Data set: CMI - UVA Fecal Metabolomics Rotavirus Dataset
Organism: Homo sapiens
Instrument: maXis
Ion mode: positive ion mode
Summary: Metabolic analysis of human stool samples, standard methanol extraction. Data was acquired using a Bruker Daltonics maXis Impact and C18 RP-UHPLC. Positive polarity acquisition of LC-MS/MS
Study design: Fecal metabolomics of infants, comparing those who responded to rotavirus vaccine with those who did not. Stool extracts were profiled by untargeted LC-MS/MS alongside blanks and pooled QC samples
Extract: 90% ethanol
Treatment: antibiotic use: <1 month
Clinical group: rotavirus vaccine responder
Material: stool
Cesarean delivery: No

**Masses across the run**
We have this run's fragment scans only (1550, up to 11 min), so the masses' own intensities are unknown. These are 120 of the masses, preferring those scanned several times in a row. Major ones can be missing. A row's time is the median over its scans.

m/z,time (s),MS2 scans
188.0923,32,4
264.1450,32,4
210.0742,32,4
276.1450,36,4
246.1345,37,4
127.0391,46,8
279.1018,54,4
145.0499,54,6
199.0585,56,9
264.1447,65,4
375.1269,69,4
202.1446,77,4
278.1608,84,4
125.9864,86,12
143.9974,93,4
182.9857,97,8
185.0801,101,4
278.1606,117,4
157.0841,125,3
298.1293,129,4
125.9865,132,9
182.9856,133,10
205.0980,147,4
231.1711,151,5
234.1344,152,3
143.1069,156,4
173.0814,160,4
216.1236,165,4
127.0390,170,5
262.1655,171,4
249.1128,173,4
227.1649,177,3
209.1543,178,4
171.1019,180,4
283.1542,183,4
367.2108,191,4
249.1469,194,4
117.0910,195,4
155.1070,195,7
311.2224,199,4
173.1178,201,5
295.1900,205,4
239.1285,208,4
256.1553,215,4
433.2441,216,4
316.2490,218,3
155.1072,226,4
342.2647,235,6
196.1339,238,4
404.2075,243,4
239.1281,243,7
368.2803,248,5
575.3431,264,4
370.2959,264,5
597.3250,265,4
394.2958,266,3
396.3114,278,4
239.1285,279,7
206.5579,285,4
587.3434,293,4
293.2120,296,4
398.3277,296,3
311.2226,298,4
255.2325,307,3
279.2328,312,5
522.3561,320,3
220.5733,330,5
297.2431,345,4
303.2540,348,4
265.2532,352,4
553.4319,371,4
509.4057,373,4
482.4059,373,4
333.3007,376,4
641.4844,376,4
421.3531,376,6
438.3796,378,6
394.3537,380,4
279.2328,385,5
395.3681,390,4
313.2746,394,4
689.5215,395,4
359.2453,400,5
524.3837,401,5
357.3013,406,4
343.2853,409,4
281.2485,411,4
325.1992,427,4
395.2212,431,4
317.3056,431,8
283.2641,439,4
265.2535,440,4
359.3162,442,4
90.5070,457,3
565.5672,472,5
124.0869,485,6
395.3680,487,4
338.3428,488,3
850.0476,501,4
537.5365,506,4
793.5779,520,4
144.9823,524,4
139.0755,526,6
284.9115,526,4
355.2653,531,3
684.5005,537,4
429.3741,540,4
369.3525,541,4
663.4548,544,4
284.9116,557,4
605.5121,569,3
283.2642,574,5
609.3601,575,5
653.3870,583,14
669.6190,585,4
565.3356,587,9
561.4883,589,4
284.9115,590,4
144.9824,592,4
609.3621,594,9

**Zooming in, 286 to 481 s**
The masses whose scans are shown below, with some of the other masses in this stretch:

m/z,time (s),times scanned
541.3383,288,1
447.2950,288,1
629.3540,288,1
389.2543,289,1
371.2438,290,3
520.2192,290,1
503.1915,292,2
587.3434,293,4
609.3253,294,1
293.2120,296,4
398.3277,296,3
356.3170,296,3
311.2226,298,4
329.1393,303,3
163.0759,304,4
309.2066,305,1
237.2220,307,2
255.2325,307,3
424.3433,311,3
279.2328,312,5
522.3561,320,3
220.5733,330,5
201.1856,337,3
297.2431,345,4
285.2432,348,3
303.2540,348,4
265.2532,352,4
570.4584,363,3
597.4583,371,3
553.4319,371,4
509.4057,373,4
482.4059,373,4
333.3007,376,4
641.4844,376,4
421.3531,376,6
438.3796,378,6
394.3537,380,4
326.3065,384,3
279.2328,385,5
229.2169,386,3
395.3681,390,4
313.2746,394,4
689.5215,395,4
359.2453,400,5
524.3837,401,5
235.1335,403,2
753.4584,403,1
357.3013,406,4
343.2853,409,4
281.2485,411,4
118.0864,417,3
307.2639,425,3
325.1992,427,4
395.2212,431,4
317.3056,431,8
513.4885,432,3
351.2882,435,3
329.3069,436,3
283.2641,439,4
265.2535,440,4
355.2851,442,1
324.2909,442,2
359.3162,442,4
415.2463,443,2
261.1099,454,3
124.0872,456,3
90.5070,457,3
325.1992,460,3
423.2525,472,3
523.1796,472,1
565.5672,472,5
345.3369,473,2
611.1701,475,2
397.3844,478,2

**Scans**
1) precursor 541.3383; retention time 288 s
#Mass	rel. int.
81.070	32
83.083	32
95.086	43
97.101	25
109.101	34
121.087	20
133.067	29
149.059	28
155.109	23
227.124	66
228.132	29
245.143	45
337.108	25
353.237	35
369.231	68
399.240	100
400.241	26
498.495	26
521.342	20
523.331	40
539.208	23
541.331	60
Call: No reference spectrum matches. No formula scored well. Fragments with one fitting formula: 109.101 C8H13+, 97.101 C7H13+, 95.086 C7H11+, 81.070 C6H9+.

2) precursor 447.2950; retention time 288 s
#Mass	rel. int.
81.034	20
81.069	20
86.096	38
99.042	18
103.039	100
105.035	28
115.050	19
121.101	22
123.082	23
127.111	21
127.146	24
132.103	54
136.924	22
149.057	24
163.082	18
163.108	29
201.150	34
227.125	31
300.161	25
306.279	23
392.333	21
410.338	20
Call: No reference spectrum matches. No formula scored well. Fragments with one fitting formula: 163.108 C6H15N2O3+, 121.101 C9H13+, 115.050 C4H7N2O2+, 103.039 C4H7O3+, 86.096 C5H12N+, 81.034 C5H5O+. Possible markers: 86.096 (leucine or isoleucine immonium).

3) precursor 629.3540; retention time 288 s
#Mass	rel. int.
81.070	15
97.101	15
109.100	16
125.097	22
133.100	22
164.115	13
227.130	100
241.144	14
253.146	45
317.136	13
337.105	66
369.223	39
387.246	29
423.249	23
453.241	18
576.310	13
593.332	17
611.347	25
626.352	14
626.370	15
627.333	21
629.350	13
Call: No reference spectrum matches. Formula candidates: C31H50N4NaO8+, score 0.13. Precursor loses 2 H2O to 593.332. Fragments with one fitting formula: 97.101 C7H13+, 81.070 C6H9+.

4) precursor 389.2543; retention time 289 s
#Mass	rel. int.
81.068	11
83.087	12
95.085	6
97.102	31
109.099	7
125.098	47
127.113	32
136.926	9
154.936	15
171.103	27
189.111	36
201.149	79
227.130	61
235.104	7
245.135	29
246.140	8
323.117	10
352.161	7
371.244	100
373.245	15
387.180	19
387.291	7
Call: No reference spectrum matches. No formula scored well. Precursor loses H2O to 371.244. Fragments with one fitting formula: 95.085 C7H11+.

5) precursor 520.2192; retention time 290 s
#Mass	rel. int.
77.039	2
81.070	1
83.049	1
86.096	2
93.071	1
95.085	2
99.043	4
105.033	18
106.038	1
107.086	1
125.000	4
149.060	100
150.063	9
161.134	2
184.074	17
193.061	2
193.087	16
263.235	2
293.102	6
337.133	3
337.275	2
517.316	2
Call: Ion C26H34NO10+, likely [M+NH4]+ of C26H30O10; structure open. Confidence 0.95. Likely class: Benzene and substituted derivatives.
Assigned peaks:
  99.043 C5H7O2+
  105.033 C7H5O+
  149.060 C9H9O2+
  293.102 C15H17O6+
Chance of each structure for C26H30O10 [M+NH4]+:
  O=C(CCC(=O)OCCOCCOC(=O)c1ccccc1)OCCOCCOC(=O)c1ccccc1 (in silico) 0.23
  none of these 0.77

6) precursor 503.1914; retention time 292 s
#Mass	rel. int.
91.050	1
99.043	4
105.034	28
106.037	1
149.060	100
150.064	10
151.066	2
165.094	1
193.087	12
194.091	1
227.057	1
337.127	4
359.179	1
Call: Comes out with scan 5, and together they fit one molecule, C26H30O10, as [M+NH4]+ there and [M+H]+ here. That would make the ion C26H31O10+.
Assigned peaks:
  105.034 C7H5O+
  149.060 C9H9O2+
  193.087 C11H13O3+
Chance of each structure for C26H30O10 [M+H]+:
  O=C(CCC(=O)OCCOCCOC(=O)c1ccccc1)OCCOCCOC(=O)c1ccccc1 (in silico) 0.22
  none of these 0.78

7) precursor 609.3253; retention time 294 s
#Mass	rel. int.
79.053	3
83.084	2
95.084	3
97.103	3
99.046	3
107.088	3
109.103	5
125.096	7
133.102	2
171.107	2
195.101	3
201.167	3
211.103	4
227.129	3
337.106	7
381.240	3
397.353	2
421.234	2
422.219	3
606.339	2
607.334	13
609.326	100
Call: Best ion formula, uncertain: C30H50NaO11+. This ion alone may not settle the call.

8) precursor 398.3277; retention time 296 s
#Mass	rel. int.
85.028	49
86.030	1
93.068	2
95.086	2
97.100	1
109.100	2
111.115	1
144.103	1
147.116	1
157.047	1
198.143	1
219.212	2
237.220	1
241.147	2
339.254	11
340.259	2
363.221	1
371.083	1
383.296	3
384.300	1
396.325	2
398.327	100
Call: Level 3: CAR 16:1 | C23H43NO4 | [M+H]+.
Assigned peaks:
  85.028 C4H5O2+
  339.254 C20H35O4+ loss of C3H9N

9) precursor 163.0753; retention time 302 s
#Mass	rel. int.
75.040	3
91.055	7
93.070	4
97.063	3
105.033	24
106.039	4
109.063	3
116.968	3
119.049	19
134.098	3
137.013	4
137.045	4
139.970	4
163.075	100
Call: Ion C10H11O2+, likely [M+H]+ of C10H10O2; structure open. This scan alone may not settle the call. Confidence 0.89.
Assigned peaks:
  93.070 C7H9+ loss of C3H2O2
  105.033 C7H5O+ loss of C3H6O
  119.049 C8H7O+ loss of C2H4O
  163.075 C10H11O2+ precursor
Chance of each structure for C10H10O2 [M+H]+:
  Benzoylacetone, CC(=O)CC(=O)c1ccccc1 0.35
  3-methyl-2,4-benzodioxepine, CC1OC=c2ccccc2=CO1 0.14
  Allyl benzoate, C=CCOC(=O)c1ccccc1 0.13
  none of these 0.38

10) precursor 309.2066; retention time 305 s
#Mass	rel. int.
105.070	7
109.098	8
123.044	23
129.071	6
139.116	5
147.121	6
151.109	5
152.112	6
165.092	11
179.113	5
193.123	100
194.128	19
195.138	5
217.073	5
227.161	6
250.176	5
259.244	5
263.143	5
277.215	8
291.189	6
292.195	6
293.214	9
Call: Composition C18H29O4+; not identified further. Confidence 0.95.
Assigned peaks:
  105.070 C8H9+
  123.044 C7H7O2+
  129.071 C10H9+
  193.123 C12H17O2+
  195.138 C12H19O2+

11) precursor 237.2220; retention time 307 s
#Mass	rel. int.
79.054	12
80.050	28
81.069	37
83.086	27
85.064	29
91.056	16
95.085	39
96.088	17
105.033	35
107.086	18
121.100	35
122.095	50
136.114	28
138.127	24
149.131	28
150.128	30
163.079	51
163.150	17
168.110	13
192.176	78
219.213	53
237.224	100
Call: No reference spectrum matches. No formula scored well. Fragments with one fitting formula: 107.086 C8H11+, 83.086 C6H11+, 81.069 C6H9+, 79.054 C6H7+.

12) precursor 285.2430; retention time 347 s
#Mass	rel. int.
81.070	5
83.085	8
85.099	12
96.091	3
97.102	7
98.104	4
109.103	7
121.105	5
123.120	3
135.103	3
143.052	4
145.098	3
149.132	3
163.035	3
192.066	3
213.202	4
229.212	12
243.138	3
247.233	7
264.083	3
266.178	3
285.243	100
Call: Best ion formula, uncertain: C17H33O3+.

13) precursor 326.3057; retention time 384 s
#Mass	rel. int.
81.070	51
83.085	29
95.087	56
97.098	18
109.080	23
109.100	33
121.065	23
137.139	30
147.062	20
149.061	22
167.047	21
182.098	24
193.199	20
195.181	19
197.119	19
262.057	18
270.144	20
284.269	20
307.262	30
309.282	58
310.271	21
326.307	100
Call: Best ion formula, uncertain: C20H40NO2+.

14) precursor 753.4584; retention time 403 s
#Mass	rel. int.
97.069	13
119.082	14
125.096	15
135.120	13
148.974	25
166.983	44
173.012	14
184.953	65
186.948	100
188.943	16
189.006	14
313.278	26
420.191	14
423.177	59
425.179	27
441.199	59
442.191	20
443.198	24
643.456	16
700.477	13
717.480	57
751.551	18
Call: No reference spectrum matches. No formula scored well. Precursor loses HCl to 717.480. Fragments with one fitting formula: 125.096 C8H13O+.

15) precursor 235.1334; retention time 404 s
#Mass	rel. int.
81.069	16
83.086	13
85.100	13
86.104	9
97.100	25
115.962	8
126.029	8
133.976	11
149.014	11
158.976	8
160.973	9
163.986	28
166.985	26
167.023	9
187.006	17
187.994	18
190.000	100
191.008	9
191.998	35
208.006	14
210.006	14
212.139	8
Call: Best ion formula, uncertain: C14H19O3+. This scan alone may not settle the call. Much of the strong signal is not assigned to this ion.

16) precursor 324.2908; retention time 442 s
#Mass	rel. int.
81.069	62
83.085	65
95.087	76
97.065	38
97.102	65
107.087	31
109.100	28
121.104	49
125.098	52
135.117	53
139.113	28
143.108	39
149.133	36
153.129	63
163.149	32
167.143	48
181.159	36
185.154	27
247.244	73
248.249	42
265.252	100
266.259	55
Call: Composition C20H38NO2+; not identified further.

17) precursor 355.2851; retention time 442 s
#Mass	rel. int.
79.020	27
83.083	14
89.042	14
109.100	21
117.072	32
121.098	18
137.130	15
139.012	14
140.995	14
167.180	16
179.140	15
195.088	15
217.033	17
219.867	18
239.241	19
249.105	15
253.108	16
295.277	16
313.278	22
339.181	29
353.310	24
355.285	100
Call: Best ion formula, uncertain: C21H39O4+. Much of the strong signal is not assigned to this ion.

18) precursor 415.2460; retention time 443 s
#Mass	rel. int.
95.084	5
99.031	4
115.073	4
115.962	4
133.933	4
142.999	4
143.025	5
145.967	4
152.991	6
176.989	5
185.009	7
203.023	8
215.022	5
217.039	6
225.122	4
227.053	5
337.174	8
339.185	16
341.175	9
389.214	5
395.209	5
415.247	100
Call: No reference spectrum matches. No formula scored well.

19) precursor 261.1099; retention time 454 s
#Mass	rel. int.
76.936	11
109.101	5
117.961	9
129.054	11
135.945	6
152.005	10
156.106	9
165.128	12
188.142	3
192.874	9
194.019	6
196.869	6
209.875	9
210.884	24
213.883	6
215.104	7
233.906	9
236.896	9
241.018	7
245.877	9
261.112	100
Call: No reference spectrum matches. No formula scored well. Precursor loses CH2O2 to 215.104. Fragments with one fitting formula: 165.128 C11H17O+.

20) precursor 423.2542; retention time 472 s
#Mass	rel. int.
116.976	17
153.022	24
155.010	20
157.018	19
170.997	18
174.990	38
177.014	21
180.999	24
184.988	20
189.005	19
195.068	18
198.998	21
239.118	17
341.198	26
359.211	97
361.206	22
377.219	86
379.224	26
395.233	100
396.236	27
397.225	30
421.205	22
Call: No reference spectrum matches. No formula scored well.

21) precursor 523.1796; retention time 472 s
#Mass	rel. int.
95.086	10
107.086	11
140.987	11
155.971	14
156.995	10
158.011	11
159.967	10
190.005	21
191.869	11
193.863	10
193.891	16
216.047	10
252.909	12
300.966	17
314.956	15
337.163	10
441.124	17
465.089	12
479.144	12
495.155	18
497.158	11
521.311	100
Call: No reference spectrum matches. No formula scored well. Fragments with one fitting formula: 107.086 C8H11+.

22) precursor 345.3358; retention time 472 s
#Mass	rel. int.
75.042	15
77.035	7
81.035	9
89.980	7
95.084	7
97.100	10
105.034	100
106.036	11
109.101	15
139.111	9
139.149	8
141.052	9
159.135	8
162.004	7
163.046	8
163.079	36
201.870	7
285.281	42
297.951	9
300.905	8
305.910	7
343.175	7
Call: Best ion formula, uncertain: C21H45O3+. This scan alone may not settle the call.

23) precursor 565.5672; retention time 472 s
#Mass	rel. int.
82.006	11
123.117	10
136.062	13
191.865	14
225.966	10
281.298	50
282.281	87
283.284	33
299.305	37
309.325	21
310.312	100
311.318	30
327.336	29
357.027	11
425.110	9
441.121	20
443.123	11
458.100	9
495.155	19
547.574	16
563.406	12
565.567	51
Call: Best ion formula, uncertain: C36H73N2O2+.

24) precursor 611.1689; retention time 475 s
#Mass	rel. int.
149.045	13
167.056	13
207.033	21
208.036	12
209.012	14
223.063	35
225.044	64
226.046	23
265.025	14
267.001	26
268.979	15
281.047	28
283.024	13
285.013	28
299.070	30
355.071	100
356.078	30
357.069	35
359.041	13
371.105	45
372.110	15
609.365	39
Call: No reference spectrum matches. No formula scored well. Fragments with one fitting formula: 149.045 C5H9O5+.

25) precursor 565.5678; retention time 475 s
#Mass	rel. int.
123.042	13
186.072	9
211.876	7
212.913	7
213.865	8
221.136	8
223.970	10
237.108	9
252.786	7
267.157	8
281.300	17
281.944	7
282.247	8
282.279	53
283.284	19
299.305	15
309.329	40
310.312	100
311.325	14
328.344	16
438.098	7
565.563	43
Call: Best ion formula, uncertain: C36H73N2O2+.

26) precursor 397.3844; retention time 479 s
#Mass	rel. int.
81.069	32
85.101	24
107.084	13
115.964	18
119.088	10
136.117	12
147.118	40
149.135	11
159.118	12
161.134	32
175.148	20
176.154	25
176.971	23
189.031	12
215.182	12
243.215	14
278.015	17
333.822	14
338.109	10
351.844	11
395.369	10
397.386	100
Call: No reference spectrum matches. No formula scored well. Fragments with one fitting formula: 85.101 C6H13+, 81.069 C6H9+.

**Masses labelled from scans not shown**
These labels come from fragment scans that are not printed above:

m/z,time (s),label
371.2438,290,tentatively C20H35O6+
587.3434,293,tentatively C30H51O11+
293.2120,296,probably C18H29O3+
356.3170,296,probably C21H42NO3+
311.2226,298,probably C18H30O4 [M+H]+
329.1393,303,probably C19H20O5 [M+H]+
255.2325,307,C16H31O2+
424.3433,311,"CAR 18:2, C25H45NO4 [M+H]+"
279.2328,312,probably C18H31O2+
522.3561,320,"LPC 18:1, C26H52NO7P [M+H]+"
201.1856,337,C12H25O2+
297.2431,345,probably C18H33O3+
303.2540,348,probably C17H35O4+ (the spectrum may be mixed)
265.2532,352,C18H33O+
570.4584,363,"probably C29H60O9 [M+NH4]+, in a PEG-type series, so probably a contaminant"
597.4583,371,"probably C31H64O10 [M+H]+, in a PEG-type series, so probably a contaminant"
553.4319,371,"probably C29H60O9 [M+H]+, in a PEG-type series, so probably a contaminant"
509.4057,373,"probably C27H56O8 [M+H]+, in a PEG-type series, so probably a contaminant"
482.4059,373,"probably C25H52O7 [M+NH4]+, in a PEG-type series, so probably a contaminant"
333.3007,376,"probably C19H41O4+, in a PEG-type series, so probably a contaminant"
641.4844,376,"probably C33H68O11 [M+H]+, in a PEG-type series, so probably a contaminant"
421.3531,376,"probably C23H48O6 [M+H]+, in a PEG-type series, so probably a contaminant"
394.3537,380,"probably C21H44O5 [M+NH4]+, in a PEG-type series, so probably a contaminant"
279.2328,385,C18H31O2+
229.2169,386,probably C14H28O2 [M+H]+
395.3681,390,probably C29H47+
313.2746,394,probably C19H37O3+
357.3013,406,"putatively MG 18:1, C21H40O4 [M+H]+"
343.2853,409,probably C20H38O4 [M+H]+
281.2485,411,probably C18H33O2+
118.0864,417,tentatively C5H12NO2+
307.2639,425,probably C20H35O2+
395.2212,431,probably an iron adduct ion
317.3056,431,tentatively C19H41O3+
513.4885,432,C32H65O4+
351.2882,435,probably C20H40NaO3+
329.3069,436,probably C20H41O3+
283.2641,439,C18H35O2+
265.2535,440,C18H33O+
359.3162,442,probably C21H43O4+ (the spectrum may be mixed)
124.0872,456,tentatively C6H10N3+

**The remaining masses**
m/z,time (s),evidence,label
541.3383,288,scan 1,unknown
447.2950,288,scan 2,unknown
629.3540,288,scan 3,unknown
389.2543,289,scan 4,unknown
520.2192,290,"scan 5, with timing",probably [M+NH4]+ of the molecule that gives 503.1915 (C26H30O10)
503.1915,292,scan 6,probably C26H30O10 [M+H]+
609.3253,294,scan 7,tentatively C30H50NaO11+
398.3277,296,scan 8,"CAR 16:1, C23H43NO4 [M+H]+"
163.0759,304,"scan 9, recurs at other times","probably C10H10O2 [M+H]+ (perhaps background, or a peak's tail)"
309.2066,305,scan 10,C18H29O4+
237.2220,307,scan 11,unknown
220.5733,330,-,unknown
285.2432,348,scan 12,tentatively C17H33O3+
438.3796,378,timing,"probably [M+NH4]+ of the molecule that gives 421.3531 (C23H48O6), in a PEG-type series, so probably a contaminant"
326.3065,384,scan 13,tentatively C20H40NO2+
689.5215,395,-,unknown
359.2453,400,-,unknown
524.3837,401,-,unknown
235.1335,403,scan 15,tentatively C14H19O3+ (the spectrum may be mixed)
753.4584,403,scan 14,unknown
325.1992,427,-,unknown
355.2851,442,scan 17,tentatively C21H39O4+ (the spectrum may be mixed)
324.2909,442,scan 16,probably C20H38NO2+
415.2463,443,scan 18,unknown
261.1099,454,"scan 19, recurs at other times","unknown (perhaps background, or a peak's tail)"
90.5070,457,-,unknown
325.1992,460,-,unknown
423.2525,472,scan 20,unknown
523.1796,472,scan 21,unknown
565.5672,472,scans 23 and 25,tentatively C36H73N2O2+
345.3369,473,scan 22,tentatively C21H45O3+
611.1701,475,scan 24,unknown
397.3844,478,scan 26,unknown

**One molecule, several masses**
- At 292 s, 2 masses probably come from one molecule, C26H30O10: 503.1915 [M+H]+ and 520.2192 [M+NH4]+.
- At 376 s, 2 masses probably come from one molecule, C23H48O6, in a PEG-type series, so probably a contaminant: 421.3531 [M+H]+ and 438.3796 [M+NH4]+.